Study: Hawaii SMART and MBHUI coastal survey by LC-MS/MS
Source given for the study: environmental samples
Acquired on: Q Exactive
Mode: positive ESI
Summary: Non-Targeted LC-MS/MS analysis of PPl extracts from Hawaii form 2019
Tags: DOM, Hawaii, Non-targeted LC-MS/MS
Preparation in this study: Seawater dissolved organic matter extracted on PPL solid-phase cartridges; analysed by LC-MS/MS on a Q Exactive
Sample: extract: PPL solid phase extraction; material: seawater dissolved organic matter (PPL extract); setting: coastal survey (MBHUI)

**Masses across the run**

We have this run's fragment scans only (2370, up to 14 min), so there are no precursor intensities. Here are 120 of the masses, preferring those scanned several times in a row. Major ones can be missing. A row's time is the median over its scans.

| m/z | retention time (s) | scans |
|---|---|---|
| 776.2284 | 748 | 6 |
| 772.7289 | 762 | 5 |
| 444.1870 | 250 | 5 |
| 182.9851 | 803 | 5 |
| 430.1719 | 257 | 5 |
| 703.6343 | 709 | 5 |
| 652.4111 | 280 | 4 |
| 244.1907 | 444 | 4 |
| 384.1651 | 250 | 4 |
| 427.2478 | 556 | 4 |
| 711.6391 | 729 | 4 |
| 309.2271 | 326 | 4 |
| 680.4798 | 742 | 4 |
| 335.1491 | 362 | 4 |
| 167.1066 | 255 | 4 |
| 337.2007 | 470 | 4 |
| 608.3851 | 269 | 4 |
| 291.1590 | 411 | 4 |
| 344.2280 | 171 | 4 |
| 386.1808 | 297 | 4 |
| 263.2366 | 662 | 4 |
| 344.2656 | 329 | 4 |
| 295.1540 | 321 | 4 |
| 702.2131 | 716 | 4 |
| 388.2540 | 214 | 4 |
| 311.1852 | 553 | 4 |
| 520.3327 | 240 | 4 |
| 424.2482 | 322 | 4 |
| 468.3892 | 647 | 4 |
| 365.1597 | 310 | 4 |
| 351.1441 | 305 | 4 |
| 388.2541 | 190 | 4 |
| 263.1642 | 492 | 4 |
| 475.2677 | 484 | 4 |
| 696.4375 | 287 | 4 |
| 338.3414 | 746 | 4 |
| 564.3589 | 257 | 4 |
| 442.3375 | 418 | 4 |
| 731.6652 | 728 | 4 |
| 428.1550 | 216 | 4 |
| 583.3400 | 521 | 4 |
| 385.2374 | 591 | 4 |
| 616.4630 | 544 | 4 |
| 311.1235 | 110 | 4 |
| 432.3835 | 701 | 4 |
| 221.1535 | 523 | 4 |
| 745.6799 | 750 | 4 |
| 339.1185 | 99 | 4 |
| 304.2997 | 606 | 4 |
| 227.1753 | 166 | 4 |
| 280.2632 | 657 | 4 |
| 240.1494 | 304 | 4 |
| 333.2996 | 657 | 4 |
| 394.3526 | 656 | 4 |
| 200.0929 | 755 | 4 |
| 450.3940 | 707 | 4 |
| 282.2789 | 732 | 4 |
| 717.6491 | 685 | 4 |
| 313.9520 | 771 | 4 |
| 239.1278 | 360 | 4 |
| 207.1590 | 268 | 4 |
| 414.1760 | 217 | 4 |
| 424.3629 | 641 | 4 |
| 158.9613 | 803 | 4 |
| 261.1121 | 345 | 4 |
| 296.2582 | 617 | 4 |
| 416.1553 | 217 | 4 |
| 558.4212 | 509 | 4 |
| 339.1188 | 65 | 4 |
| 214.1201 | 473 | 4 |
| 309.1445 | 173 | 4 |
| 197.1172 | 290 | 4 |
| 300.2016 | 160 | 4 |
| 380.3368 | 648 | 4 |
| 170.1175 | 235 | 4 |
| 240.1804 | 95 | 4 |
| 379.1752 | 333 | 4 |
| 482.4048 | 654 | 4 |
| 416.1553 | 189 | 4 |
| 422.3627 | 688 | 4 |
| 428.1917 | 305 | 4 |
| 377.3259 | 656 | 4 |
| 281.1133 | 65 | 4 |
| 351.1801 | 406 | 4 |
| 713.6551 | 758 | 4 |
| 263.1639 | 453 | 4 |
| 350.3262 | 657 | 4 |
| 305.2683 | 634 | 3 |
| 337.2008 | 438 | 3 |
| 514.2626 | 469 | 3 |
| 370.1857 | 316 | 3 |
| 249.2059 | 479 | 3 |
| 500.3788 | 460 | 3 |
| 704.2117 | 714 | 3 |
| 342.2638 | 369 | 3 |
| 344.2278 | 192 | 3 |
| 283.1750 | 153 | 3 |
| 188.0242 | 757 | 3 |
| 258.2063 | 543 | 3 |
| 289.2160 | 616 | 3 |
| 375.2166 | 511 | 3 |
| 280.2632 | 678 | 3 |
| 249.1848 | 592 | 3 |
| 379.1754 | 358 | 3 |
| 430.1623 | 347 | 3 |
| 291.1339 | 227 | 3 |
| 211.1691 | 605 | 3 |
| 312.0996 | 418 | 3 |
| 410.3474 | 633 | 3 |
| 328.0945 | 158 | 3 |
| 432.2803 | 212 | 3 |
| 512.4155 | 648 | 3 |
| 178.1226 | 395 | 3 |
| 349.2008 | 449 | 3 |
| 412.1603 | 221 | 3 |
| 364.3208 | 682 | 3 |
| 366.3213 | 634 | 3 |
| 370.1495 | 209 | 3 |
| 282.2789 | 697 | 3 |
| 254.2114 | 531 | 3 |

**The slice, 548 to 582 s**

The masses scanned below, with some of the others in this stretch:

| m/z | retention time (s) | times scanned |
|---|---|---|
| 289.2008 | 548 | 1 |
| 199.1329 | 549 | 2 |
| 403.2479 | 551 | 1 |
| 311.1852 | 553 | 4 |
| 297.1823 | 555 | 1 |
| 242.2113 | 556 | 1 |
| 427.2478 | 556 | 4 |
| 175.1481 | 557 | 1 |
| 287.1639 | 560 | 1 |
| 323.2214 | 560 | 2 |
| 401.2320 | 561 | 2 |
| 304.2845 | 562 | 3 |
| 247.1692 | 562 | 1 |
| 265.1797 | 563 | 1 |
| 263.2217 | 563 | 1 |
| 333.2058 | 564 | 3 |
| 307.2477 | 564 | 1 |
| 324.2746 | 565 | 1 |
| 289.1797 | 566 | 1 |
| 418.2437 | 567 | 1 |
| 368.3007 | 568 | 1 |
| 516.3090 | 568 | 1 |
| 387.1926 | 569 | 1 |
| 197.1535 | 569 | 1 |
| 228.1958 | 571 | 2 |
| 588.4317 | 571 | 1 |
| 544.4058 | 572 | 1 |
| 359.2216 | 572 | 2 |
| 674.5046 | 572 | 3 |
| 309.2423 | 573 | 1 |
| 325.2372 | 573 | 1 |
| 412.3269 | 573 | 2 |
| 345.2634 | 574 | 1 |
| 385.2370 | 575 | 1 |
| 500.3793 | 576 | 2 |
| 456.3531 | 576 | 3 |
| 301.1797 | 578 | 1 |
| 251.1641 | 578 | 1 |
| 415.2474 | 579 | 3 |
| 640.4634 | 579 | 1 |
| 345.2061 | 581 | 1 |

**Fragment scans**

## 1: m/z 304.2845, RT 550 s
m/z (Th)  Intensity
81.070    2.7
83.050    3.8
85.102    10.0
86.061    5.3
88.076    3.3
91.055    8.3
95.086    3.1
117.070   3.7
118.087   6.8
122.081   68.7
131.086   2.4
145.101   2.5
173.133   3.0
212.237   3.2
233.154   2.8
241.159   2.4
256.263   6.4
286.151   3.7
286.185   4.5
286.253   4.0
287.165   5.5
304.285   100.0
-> Tentatively N,N-bis(2-hydroxyethyl)tridecan-1-amine oxide, CCCCCCCCCCCCC[N+]([O-])(CCO)CCO or a related isomer (C17H37NO3, [M+H]+). (p = 0.50).
Possible structures for C17H37NO3 [M+H]+ (probability): N,N-bis(2-hydroxyethyl)tridecan-1-amine oxide, CCCCCCCCCCCCC[N+]([O-])(CCO)CCO 0.41; none of these 0.59
Fragment ions: m/z 81.070 C6H9+; m/z 83.050 C5H7O+; m/z 85.102 C6H13+; m/z 86.061 C4H8NO+; m/z 88.076 C4H10NO+; m/z 91.055 C7H7+; m/z 95.086 C7H11+; m/z 118.087 C5H12NO2+; m/z 122.081 C4H12NO3+; m/z 212.237 C14H30N+ (C3H8O3 lost); m/z 256.263 C16H34NO+ (CH4O2 lost); m/z 304.285 C17H38NO3+ (precursor)

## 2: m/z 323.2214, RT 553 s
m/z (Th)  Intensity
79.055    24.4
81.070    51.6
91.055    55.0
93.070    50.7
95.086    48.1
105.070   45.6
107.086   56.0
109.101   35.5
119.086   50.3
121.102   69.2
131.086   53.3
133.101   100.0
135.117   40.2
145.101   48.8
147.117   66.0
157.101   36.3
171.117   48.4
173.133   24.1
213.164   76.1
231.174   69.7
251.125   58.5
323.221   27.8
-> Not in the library, but it fragments like Dihydrotestosterone (CC12CCC3C(CCC4CC(=O)CCC43C)C1CCC2O) offset by +31.9898 = +O2. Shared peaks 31, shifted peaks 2. Likely C19H30O4, observed as [M+H]+. The scaffold is a hypothesis.
Fragment ions: m/z 79.055 C6H7+; m/z 81.070 C6H9+; m/z 91.055 C7H7+; m/z 93.070 C7H9+; m/z 95.086 C7H11+; m/z 105.070 C8H9+; m/z 107.086 C8H11+; m/z 109.101 C8H13+; m/z 119.086 C9H11+; m/z 131.086 C10H11+; m/z 135.117 C10H15+; m/z 147.117 C11H15+; m/z 157.101 C12H13+; m/z 171.117 C13H15+; m/z 173.133 C13H17+; m/z 213.164 C16H21+; m/z 323.221 C19H31O4+ (precursor)

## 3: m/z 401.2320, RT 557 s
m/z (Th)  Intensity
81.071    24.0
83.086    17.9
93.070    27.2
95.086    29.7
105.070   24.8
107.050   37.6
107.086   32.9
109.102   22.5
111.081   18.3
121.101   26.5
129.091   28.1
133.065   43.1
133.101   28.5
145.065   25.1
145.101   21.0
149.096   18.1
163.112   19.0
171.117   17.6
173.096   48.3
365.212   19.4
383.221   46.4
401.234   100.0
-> Ion formula C24H33O5+; adduct and structure open. (p = 0.99).
Fragment ions: m/z 81.071 C6H9+; m/z 83.086 C6H11+; m/z 93.070 C7H9+; m/z 95.086 C7H11+; m/z 105.070 C8H9+; m/z 107.050 C7H7O+; m/z 107.086 C8H11+; m/z 109.102 C8H13+; m/z 111.081 C7H11O+; m/z 129.091 C7H13O2+; m/z 133.065 C9H9O+; m/z 145.065 C10H9O+; m/z 149.096 C10H13O+; m/z 163.112 C11H15O+; m/z 171.117 C13H15+; m/z 173.096 C12H13O+; m/z 365.212 C24H29O3+ (2 H2O lost); m/z 383.221 C24H31O4+ (H2O lost); m/z 401.234 C24H33O5+ (precursor)

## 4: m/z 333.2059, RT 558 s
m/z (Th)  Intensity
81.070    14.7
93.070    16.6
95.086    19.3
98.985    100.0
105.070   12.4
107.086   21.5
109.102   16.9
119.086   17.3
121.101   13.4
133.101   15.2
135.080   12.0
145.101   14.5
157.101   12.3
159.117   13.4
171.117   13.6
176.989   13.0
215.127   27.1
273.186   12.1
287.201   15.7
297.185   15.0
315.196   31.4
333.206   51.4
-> Ion formula C20H29O4+; adduct and structure open. (p = 1.00).
Fragment ions: m/z 81.070 C6H9+; m/z 93.070 C7H9+; m/z 95.086 C7H11+; m/z 105.070 C8H9+; m/z 107.086 C8H11+; m/z 109.102 C8H13+; m/z 119.086 C9H11+; m/z 135.080 C9H11O+; m/z 157.101 C12H13+; m/z 159.117 C12H15+; m/z 171.117 C13H15+; m/z 273.186 C18H25O2+ (C2H4O2 lost); m/z 287.201 C19H27O2+ (CH2O2 lost); m/z 297.185 C20H25O2+ (2 H2O lost); m/z 315.196 C20H27O3+ (H2O lost); m/z 333.206 C20H29O4+ (precursor)

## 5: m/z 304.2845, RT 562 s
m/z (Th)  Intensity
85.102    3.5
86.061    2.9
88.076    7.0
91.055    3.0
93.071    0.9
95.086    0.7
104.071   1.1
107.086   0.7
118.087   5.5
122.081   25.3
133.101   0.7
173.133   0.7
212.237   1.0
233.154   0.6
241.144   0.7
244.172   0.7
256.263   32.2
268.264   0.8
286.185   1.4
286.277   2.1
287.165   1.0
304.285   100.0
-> Ion formula C17H38NO3+; adduct and structure open. (p = 1.00).
Fragment ions: m/z 85.102 C6H13+; m/z 86.061 C4H8NO+; m/z 88.076 C4H10NO+; m/z 91.055 C7H7+; m/z 118.087 C5H12NO2+; m/z 122.081 C4H12NO3+; m/z 256.263 C16H34NO+ (CH4O2 lost); m/z 304.285 C17H38NO3+ (precursor)

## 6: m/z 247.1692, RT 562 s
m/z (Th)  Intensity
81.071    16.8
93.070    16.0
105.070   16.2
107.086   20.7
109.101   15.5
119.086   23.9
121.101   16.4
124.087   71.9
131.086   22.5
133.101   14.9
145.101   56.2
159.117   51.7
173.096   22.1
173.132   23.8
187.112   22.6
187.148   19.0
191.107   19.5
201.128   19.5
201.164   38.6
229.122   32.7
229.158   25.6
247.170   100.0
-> Ion formula C16H23O2+; adduct and structure open. (p = 1.00).
Fragment ions: m/z 81.071 C6H9+; m/z 93.070 C7H9+; m/z 105.070 C8H9+; m/z 107.086 C8H11+; m/z 109.101 C8H13+; m/z 119.086 C9H11+; m/z 131.086 C10H11+; m/z 159.117 C12H15+ (C4H8O2 lost); m/z 173.096 C12H13O+ (C4H10O lost); m/z 173.132 C13H17+ (C3H6O2 lost); m/z 187.112 C13H15O+ (C3H8O lost); m/z 187.148 C14H19+ (C2H4O2 lost); m/z 191.107 C12H15O2+ (C4H8 lost); m/z 201.128 C14H17O+ (C2H6O lost); m/z 201.164 C15H21+ (CH2O2 lost); m/z 247.170 C16H23O2+ (precursor)

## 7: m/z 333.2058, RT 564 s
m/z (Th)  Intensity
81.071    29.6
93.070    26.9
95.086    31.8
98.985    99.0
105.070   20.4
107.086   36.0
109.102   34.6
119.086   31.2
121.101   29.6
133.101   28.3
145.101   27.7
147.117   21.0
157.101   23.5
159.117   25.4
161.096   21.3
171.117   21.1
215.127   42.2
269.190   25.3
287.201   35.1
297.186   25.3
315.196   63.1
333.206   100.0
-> Ion formula C20H29O4+; adduct and structure open. (p = 1.00).
Fragment ions: m/z 81.071 C6H9+; m/z 93.070 C7H9+; m/z 95.086 C7H11+; m/z 105.070 C8H9+; m/z 107.086 C8H11+; m/z 109.102 C8H13+; m/z 119.086 C9H11+; m/z 147.117 C11H15+; m/z 157.101 C12H13+; m/z 159.117 C12H15+; m/z 161.096 C11H13O+; m/z 171.117 C13H15+; m/z 269.190 C19H25O+ (CH2O2 + H2O lost); m/z 287.201 C19H27O2+ (CH2O2 lost); m/z 297.186 C20H25O2+ (2 H2O lost); m/z 315.196 C20H27O3+ (H2O lost); m/z 333.206 C20H29O4+ (precursor)

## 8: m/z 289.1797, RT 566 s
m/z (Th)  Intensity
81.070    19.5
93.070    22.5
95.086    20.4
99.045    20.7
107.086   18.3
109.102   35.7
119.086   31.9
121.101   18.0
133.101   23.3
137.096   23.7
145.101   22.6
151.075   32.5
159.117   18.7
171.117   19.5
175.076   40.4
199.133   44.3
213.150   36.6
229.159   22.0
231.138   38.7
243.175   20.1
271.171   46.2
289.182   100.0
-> Ion formula C18H25O3+; adduct and structure open. (p = 0.99).
Possible structures for C18H24O3 [M+H]+ (probability): CC(=O)C=CC=C(C)C=CC1=C(C)C(=O)C(O)CC1(C)C 0.15; none of these 0.85
Fragment ions: m/z 81.070 C6H9+; m/z 93.070 C7H9+; m/z 95.086 C7H11+; m/z 99.045 C5H7O2+; m/z 107.086 C8H11+; m/z 109.102 C8H13+; m/z 119.086 C9H11+; m/z 137.096 C9H13O+; m/z 151.075 C9H11O2+; m/z 159.117 C12H15+; m/z 171.117 C13H15+; m/z 175.076 C11H11O2+; m/z 199.133 C11H19O3+ (C7H6 lost); m/z 213.150 C12H21O3+ (C6H4 lost); m/z 229.159 C16H21O+ (C2H4O2 lost); m/z 231.138 C15H19O2+ (C3H6O lost); m/z 243.175 C17H23O+ (CH2O2 lost); m/z 289.182 C18H25O3+ (precursor)

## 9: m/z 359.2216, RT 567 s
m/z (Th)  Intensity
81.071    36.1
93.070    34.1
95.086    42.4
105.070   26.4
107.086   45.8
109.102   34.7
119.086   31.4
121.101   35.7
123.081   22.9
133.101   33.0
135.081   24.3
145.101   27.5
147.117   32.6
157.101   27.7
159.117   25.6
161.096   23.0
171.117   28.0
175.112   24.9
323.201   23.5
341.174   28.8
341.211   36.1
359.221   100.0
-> Best ion formula, uncertain: C20H32NaO4+. (p = 0.70).
Fragment ions: m/z 81.071 C6H9+; m/z 93.070 C7H9+; m/z 95.086 C7H11+; m/z 105.070 C8H9+; m/z 107.086 C8H11+; m/z 109.102 C8H13+; m/z 119.086 C9H11+; m/z 123.081 C8H11O+; m/z 135.081 C9H11O+; m/z 147.117 C11H15+; m/z 157.101 C12H13+; m/z 159.117 C12H15+; m/z 161.096 C11H13O+; m/z 171.117 C13H15+; m/z 175.112 C12H15O+; m/z 359.221 C20H32NaO4+ (precursor)

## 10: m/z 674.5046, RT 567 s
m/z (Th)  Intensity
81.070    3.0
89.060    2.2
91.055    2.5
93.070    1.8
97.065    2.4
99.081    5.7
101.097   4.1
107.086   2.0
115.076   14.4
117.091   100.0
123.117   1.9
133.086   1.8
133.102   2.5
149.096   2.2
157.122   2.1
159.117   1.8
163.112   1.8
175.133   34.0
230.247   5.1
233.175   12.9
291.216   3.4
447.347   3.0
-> [M+NH4]+ of C33H68O12; best candidate, uncertain: PPG (11), CC(O)COC(C)COC(C)COC(C)COC(C)COC(C)COC(C)COC(C)COC(C)COC(C)COC(C)CO. (p = 0.70). Class: Organooxygen compounds.
Possible structures for C33H68O12 [M+NH4]+ (probability): PPG (11), CC(O)COC(C)COC(C)COC(C)COC(C)COC(C)COC(C)COC(C)COC(C)COC(C)COC(C)CO 0.70; none of these 0.30
Fragment ions: m/z 99.081 C6H11O+; m/z 101.097 C6H13O+; m/z 115.076 C6H11O2+; m/z 117.091 C6H13O2+; m/z 175.133 C9H19O3+; m/z 233.175 C12H25O4+

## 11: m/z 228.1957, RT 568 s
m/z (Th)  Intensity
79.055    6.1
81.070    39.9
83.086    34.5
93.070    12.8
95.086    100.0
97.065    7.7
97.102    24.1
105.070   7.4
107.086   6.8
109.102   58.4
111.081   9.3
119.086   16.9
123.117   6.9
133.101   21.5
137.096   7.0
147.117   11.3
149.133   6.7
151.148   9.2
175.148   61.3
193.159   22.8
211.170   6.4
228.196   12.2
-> Ion formula C13H26NO2+; adduct and structure open. (p = 1.00). Class: Fatty Acyls.
Fragment ions: m/z 79.055 C6H7+; m/z 81.070 C6H9+; m/z 83.086 C6H11+; m/z 93.070 C7H9+; m/z 95.086 C7H11+; m/z 97.065 C6H9O+; m/z 97.102 C7H13+; m/z 105.070 C8H9+; m/z 107.086 C8H11+; m/z 109.102 C8H13+; m/z 111.081 C7H11O+; m/z 119.086 C9H11+; m/z 123.117 C9H15+; m/z 147.117 C11H15+; m/z 149.133 C11H17+; m/z 151.148 C11H19+ (C2H7NO2 lost); m/z 175.148 C13H19+ (2 H2O + NH3 lost); m/z 193.159 C13H21O+ (H2O + NH3 lost); m/z 211.170 C13H23O2+ (NH3 lost); m/z 228.196 C13H26NO2+ (precursor)

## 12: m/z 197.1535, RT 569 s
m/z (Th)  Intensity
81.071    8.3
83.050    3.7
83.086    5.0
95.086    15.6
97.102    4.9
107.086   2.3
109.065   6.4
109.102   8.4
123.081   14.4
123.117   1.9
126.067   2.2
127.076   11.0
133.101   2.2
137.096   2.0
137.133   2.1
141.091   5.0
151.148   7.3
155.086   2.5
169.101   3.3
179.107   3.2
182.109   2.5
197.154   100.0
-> Ion formula C12H21O2+; adduct and structure open. (p = 1.00).
Fragment ions: m/z 81.071 C6H9+; m/z 83.050 C5H7O+; m/z 83.086 C6H11+; m/z 95.086 C7H11+; m/z 97.102 C7H13+; m/z 107.086 C8H11+ (C4H10O2 lost); m/z 109.065 C7H9O+ (C5H12O lost); m/z 109.102 C8H13+ (C4H8O2 lost); m/z 123.081 C8H11O+ (C4H10O lost); m/z 123.117 C9H15+ (C3H6O2 lost); m/z 127.076 C7H11O2+ (C5H10 lost); m/z 137.096 C9H13O+ (C3H8O lost); m/z 137.133 C10H17+ (C2H4O2 lost); m/z 141.091 C8H13O2+ (C4H8 lost); m/z 151.148 C11H19+ (CH2O2 lost); m/z 197.154 C12H21O2+ (precursor)

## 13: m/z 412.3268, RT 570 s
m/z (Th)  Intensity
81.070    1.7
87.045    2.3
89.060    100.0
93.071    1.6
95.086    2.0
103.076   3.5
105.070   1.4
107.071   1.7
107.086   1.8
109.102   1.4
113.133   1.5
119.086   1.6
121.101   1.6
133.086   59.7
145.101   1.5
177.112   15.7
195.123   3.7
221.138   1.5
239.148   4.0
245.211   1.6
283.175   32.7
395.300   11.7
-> Ion C20H46NO7+, likely [M+NH4]+ of C20H42O7; structure open. (p = 0.98). Class: Organooxygen compounds.
Possible structures for C20H42O7 [M+NH4]+ (probability): CCCCCCCCOCCOCCOCCOCCOCCOCCO 0.38; CCCCC(CC)COCCOCCOCCOCCOCCOCCO 0.04; none of these 0.58
Fragment ions: m/z 89.060 C4H9O2+; m/z 177.112 C8H17O4+; m/z 239.148 C10H23O6+; m/z 283.175 C12H27O7+; m/z 395.300 C20H43O7+ (NH3 lost)

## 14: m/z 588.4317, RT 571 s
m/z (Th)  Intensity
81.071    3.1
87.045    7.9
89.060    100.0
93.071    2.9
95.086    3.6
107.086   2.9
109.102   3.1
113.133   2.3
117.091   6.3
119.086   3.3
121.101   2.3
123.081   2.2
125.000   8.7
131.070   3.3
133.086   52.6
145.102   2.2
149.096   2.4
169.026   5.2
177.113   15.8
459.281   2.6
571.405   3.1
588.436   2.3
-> Ion C28H62NO11+, likely [M+NH4]+ of C28H58O11; structure open. (p = 0.93). Class: Organooxygen compounds.
Possible structures for C28H58O11 [M+NH4]+ (probability): CCCCCCCCOCCOCCOCCOCCOCCOCCOCCOCCOCCOCCO 0.35; CCCCC(CC)COCCOCCOCCOCCOCCOCCOCCOCCOCCOCCO 0.07; none of these 0.58
Fragment ions: m/z 87.045 C4H7O2+; m/z 89.060 C4H9O2+; m/z 117.091 C6H13O2+; m/z 177.113 C8H17O4+; m/z 588.436 C28H62NO11+ (precursor)

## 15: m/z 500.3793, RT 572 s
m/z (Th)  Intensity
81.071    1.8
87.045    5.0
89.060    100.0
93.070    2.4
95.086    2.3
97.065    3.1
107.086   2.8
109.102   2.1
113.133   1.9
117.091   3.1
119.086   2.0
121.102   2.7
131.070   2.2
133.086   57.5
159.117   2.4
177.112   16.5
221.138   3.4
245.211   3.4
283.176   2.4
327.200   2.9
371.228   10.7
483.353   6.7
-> Ion C24H54NO9+, likely [M+NH4]+ of C24H50O9; structure open. (p = 0.98). Class: Organooxygen compounds.
Possible structures for C24H50O9 [M+NH4]+ (probability): CCCCCCCCOCCOCCOCCOCCOCCOCCOCCOCCO 0.47; CCCCC(CC)COCCOCCOCCOCCOCCOCCOCCOCCO 0.05; none of these 0.48
Fragment ions: m/z 87.045 C4H7O2+; m/z 89.060 C4H9O2+; m/z 177.112 C8H17O4+; m/z 371.228 C16H35O9+; m/z 483.353 C24H51O9+ (NH3 lost)

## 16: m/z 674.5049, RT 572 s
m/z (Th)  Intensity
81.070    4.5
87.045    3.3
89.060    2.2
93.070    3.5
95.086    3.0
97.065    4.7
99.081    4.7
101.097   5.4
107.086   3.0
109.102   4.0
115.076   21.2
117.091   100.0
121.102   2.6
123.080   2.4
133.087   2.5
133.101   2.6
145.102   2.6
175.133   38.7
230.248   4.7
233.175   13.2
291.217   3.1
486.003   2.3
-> [M+NH4]+ of C33H68O12; best candidate, uncertain: PPG (11), CC(O)COC(C)COC(C)COC(C)COC(C)COC(C)COC(C)COC(C)COC(C)COC(C)COC(C)CO. (p = 0.69). Class: Organooxygen compounds.
Possible structures for C33H68O12 [M+NH4]+ (probability): PPG (11), CC(O)COC(C)COC(C)COC(C)COC(C)COC(C)COC(C)COC(C)COC(C)COC(C)COC(C)CO 0.69; none of these 0.31
Fragment ions: m/z 81.070 C6H9+; m/z 97.065 C6H9O+; m/z 99.081 C6H11O+; m/z 101.097 C6H13O+; m/z 115.076 C6H11O2+; m/z 117.091 C6H13O2+; m/z 175.133 C9H19O3+; m/z 230.248 C14H32NO+; m/z 233.175 C12H25O4+

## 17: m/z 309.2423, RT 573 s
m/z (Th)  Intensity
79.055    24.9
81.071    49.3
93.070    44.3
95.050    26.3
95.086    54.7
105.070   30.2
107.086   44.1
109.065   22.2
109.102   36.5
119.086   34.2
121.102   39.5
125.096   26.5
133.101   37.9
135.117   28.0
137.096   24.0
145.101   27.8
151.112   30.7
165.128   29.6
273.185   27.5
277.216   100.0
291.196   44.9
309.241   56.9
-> Ion formula C19H33O3+; adduct and structure open. (p = 1.00). Class: Fatty Acyls.
Fragment ions: m/z 79.055 C6H7+; m/z 81.071 C6H9+; m/z 93.070 C7H9+; m/z 95.050 C6H7O+; m/z 95.086 C7H11+; m/z 105.070 C8H9+; m/z 107.086 C8H11+; m/z 109.065 C7H9O+; m/z 109.102 C8H13+; m/z 119.086 C9H11+; m/z 125.096 C8H13O+; m/z 135.117 C10H15+; m/z 137.096 C9H13O+; m/z 151.112 C10H15O+; m/z 165.128 C11H17O+; m/z 277.216 C18H29O2+ (CH4O lost); m/z 309.241 C19H33O3+ (precursor)

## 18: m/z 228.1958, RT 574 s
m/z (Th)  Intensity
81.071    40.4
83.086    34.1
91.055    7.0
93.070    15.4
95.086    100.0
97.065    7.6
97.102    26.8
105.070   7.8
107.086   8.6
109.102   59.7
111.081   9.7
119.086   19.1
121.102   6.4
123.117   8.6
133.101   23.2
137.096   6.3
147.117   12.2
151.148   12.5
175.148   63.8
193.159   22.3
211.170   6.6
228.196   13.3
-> Ion formula C13H26NO2+; adduct and structure open. (p = 1.00). Class: Fatty Acyls.
Fragment ions: m/z 81.071 C6H9+; m/z 83.086 C6H11+; m/z 91.055 C7H7+; m/z 93.070 C7H9+; m/z 95.086 C7H11+; m/z 97.065 C6H9O+; m/z 97.102 C7H13+; m/z 105.070 C8H9+; m/z 107.086 C8H11+; m/z 109.102 C8H13+; m/z 111.081 C7H11O+; m/z 119.086 C9H11+; m/z 123.117 C9H15+; m/z 147.117 C11H15+; m/z 151.148 C11H19+ (C2H7NO2 lost); m/z 175.148 C13H19+ (2 H2O + NH3 lost); m/z 193.159 C13H21O+ (H2O + NH3 lost); m/z 211.170 C13H23O2+ (NH3 lost); m/z 228.196 C13H26NO2+ (precursor)

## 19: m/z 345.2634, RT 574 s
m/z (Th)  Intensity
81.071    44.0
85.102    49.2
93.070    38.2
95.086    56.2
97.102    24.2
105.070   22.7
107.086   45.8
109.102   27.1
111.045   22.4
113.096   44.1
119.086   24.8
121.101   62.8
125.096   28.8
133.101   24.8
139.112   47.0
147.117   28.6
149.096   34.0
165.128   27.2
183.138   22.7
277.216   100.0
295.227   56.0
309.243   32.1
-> A weak lead: FA 18:1;O3 methyl ester, C19H36O5, [M+H]+. (p = 0.53).
Fragment ions: m/z 81.071 C6H9+; m/z 85.102 C6H13+; m/z 93.070 C7H9+; m/z 95.086 C7H11+; m/z 97.102 C7H13+; m/z 105.070 C8H9+; m/z 107.086 C8H11+; m/z 109.102 C8H13+; m/z 111.045 C6H7O2+; m/z 113.096 C7H13O+; m/z 119.086 C9H11+; m/z 125.096 C8H13O+; m/z 139.112 C9H15O+; m/z 147.117 C11H15+; m/z 149.096 C10H13O+; m/z 165.128 C11H17O+; m/z 183.138 C11H19O2+; m/z 277.216 C18H29O2+; m/z 295.227 C18H31O3+; m/z 309.243 C19H33O3+ (2 H2O lost)

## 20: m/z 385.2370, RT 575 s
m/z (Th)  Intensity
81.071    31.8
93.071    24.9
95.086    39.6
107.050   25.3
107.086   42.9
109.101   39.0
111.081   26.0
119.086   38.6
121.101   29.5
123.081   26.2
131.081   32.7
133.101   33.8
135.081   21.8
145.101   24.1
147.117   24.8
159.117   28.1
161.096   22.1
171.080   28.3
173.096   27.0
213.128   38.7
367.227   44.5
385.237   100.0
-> Ion formula C24H33O4+; adduct and structure open. (p = 1.00).
Fragment ions: m/z 81.071 C6H9+; m/z 93.071 C7H9+; m/z 95.086 C7H11+; m/z 107.050 C7H7O+; m/z 107.086 C8H11+; m/z 109.101 C8H13+; m/z 111.081 C7H11O+; m/z 119.086 C9H11+; m/z 123.081 C8H11O+; m/z 135.081 C9H11O+; m/z 147.117 C11H15+; m/z 159.117 C12H15+; m/z 161.096 C11H13O+; m/z 171.080 C12H11O+; m/z 173.096 C12H13O+; m/z 213.128 C15H17O+; m/z 367.227 C24H31O3+ (H2O lost); m/z 385.237 C24H33O4+ (precursor)

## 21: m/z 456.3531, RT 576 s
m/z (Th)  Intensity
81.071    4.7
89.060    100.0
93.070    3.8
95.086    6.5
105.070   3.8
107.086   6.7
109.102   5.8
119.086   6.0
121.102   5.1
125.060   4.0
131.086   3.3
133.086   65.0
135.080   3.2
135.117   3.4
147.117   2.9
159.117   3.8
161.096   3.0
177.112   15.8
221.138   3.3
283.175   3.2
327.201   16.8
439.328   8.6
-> Ion C22H50NO8+, likely [M+NH4]+ of C22H46O8; structure open. (p = 0.96). Class: Organooxygen compounds.
Possible structures for C22H46O8 [M+NH4]+ (probability): CCCCCCCCOCCOCCOCCOCCOCCOCCOCCO 0.50; CCCCC(CC)COCCOCCOCCOCCOCCOCCOCCO 0.07; none of these 0.43
Fragment ions: m/z 81.071 C6H9+; m/z 89.060 C4H9O2+; m/z 95.086 C7H11+; m/z 107.086 C8H11+; m/z 109.102 C8H13+; m/z 119.086 C9H11+; m/z 125.060 C7H9O2+; m/z 177.112 C8H17O4+; m/z 327.201 C14H31O8+; m/z 439.328 C22H47O8+ (NH3 lost)

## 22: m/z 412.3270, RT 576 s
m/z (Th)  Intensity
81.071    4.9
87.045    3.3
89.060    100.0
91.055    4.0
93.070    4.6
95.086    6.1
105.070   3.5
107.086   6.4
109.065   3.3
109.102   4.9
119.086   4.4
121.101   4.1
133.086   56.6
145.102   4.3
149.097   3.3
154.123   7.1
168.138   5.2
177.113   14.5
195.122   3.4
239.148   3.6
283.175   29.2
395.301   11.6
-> Ion C20H46NO7+, likely [M+NH4]+ of C20H42O7; structure open. (p = 0.98). Class: Organooxygen compounds.
Possible structures for C20H42O7 [M+NH4]+ (probability): CCCCCCCCOCCOCCOCCOCCOCCOCCO 0.43; CCCCC(CC)COCCOCCOCCOCCOCCOCCO 0.03; none of these 0.54
Fragment ions: m/z 81.071 C6H9+; m/z 89.060 C4H9O2+; m/z 91.055 C7H7+; m/z 93.070 C7H9+; m/z 95.086 C7H11+; m/z 107.086 C8H11+; m/z 109.102 C8H13+; m/z 119.086 C9H11+; m/z 154.123 C9H16NO+; m/z 168.138 C10H18NO+; m/z 177.113 C8H17O4+; m/z 283.175 C12H27O7+; m/z 395.301 C20H43O7+ (NH3 lost)

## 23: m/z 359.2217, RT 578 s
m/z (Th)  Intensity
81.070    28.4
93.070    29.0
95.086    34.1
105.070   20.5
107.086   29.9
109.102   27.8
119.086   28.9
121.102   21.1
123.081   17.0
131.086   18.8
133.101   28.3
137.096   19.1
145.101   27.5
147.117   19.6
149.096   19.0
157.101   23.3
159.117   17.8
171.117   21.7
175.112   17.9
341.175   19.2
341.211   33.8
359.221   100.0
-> Ion formula C22H31O4+; adduct and structure open. (p = 1.00).
Possible structures for C22H30O4 [M+H]+ (probability): Canrenoic acid, CC12CCC(=O)C=C1C=CC1C2CCC2(C)C1CCC2(O)CCC(=O)O 0.16; none of these 0.84
Fragment ions: m/z 81.070 C6H9+; m/z 93.070 C7H9+; m/z 95.086 C7H11+; m/z 105.070 C8H9+; m/z 107.086 C8H11+; m/z 109.102 C8H13+; m/z 119.086 C9H11+; m/z 123.081 C8H11O+; m/z 131.086 C10H11+; m/z 137.096 C9H13O+; m/z 147.117 C11H15+; m/z 149.096 C10H13O+; m/z 157.101 C12H13+; m/z 159.117 C12H15+; m/z 171.117 C13H15+; m/z 175.112 C12H15O+; m/z 341.211 C22H29O3+ (H2O lost); m/z 359.221 C22H31O4+ (precursor)

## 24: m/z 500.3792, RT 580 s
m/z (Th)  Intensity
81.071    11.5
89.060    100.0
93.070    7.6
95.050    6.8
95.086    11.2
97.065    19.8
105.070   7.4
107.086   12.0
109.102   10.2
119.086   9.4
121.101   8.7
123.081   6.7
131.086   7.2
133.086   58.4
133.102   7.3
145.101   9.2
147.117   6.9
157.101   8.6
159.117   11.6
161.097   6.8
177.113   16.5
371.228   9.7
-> Ion C24H54NO9+, likely [M+NH4]+ of C24H50O9; structure open. A better scan would help confirm this. (p = 0.79).
Possible structures for C24H50O9 [M+NH4]+ (probability): CCCCCCCCOCCOCCOCCOCCOCCOCCOCCOCCO 0.45; none of these 0.55
Fragment ions: m/z 81.071 C6H9+; m/z 89.060 C4H9O2+; m/z 93.070 C7H9+; m/z 95.050 C6H7O+; m/z 95.086 C7H11+; m/z 97.065 C6H9O+; m/z 105.070 C8H9+; m/z 107.086 C8H11+; m/z 109.102 C8H13+; m/z 119.086 C9H11+; m/z 123.081 C8H11O+; m/z 131.086 C10H11+; m/z 147.117 C11H15+; m/z 157.101 C12H13+; m/z 159.117 C12H15+; m/z 161.097 C11H13O+; m/z 177.113 C8H17O4+; m/z 371.228 C16H35O9+

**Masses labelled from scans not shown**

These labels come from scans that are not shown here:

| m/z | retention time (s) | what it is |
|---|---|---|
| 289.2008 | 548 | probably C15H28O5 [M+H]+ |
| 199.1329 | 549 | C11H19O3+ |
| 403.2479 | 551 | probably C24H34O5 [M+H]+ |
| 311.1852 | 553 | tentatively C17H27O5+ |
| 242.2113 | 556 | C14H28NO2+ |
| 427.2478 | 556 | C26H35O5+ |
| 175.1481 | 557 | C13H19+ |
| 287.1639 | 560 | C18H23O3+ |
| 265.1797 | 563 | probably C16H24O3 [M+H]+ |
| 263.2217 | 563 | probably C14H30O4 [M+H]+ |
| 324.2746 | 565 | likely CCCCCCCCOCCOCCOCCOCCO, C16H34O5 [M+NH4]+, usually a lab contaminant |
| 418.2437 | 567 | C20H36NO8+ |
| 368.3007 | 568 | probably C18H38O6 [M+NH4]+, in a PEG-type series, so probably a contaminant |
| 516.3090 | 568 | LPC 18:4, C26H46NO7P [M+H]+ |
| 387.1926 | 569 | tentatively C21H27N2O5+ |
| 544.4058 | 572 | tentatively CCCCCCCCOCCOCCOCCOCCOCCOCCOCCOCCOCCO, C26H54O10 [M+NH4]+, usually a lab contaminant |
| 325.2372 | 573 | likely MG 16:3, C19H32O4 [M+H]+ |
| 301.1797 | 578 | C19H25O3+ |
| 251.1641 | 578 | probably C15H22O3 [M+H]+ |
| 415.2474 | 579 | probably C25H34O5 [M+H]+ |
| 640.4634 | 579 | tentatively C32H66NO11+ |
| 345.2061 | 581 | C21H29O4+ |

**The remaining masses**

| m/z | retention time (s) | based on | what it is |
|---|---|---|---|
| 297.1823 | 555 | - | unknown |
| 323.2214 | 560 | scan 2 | probably C19H30O4 [M+H]+ |
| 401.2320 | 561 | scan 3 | C24H33O5+ |
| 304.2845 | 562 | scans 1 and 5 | tentatively N,N-bis(2-hydroxyethyl)tridecan-1-amine oxide or an isomer, C17H37NO3 [M+H]+, usually a lab contaminant |
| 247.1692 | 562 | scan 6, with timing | probably [M+H-H2O]+ of the molecule that gives 265.1797 (C16H24O3) |
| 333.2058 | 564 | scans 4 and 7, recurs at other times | C20H29O4+ (perhaps background, or a peak's tail) |
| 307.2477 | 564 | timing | probably [M+H]+ of the molecule that gives 324.2746 (likely CCCCCCCCOCCOCCOCCOCCO), usually a lab contaminant |
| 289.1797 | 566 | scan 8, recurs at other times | C18H25O3+ (perhaps background, or a peak's tail) |
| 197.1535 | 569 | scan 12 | C12H21O2+ |
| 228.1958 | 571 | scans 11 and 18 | C13H26NO2+ |
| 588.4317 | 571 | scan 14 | probably C28H58O11 [M+NH4]+, in a PEG-type series, so probably a contaminant |
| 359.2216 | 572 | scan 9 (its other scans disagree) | tentatively C20H32NaO4+ |
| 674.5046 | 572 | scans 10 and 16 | tentatively PPG (11), C33H68O12 [M+NH4]+, usually a lab contaminant |
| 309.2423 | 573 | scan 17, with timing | probably [M+H-2H2O]+ of the molecule that gives 345.2634 (tentatively FA 18:1;O3 methyl ester) |
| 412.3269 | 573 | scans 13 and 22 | probably C20H42O7 [M+NH4]+, in a PEG-type series, so probably a contaminant |
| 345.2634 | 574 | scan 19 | tentatively FA 18:1;O3 methyl ester, C19H36O5 [M+H]+ |
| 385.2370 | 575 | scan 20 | C24H33O4+ |
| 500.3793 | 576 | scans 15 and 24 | probably C24H50O9 [M+NH4]+, in a PEG-type series, so probably a contaminant |
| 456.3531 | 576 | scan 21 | probably C22H46O8 [M+NH4]+, in a PEG-type series, so probably a contaminant |

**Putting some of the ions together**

- At 563 s, 2 masses probably come from one molecule, C16H24O3: 265.1797 [M+H]+ and 247.1692 [M+H-H2O]+.
- At 565 s, 2 masses probably come from one molecule, likely CCCCCCCCOCCOCCOCCOCCO (C16H34O5), usually a lab contaminant: 324.2746 [M+NH4]+ and 307.2477 [M+H]+.
- At 574 s, 2 masses probably come from one molecule, tentatively FA 18:1;O3 methyl ester (C19H36O5): 345.2634 [M+H]+ and 309.2423 [M+H-2H2O]+.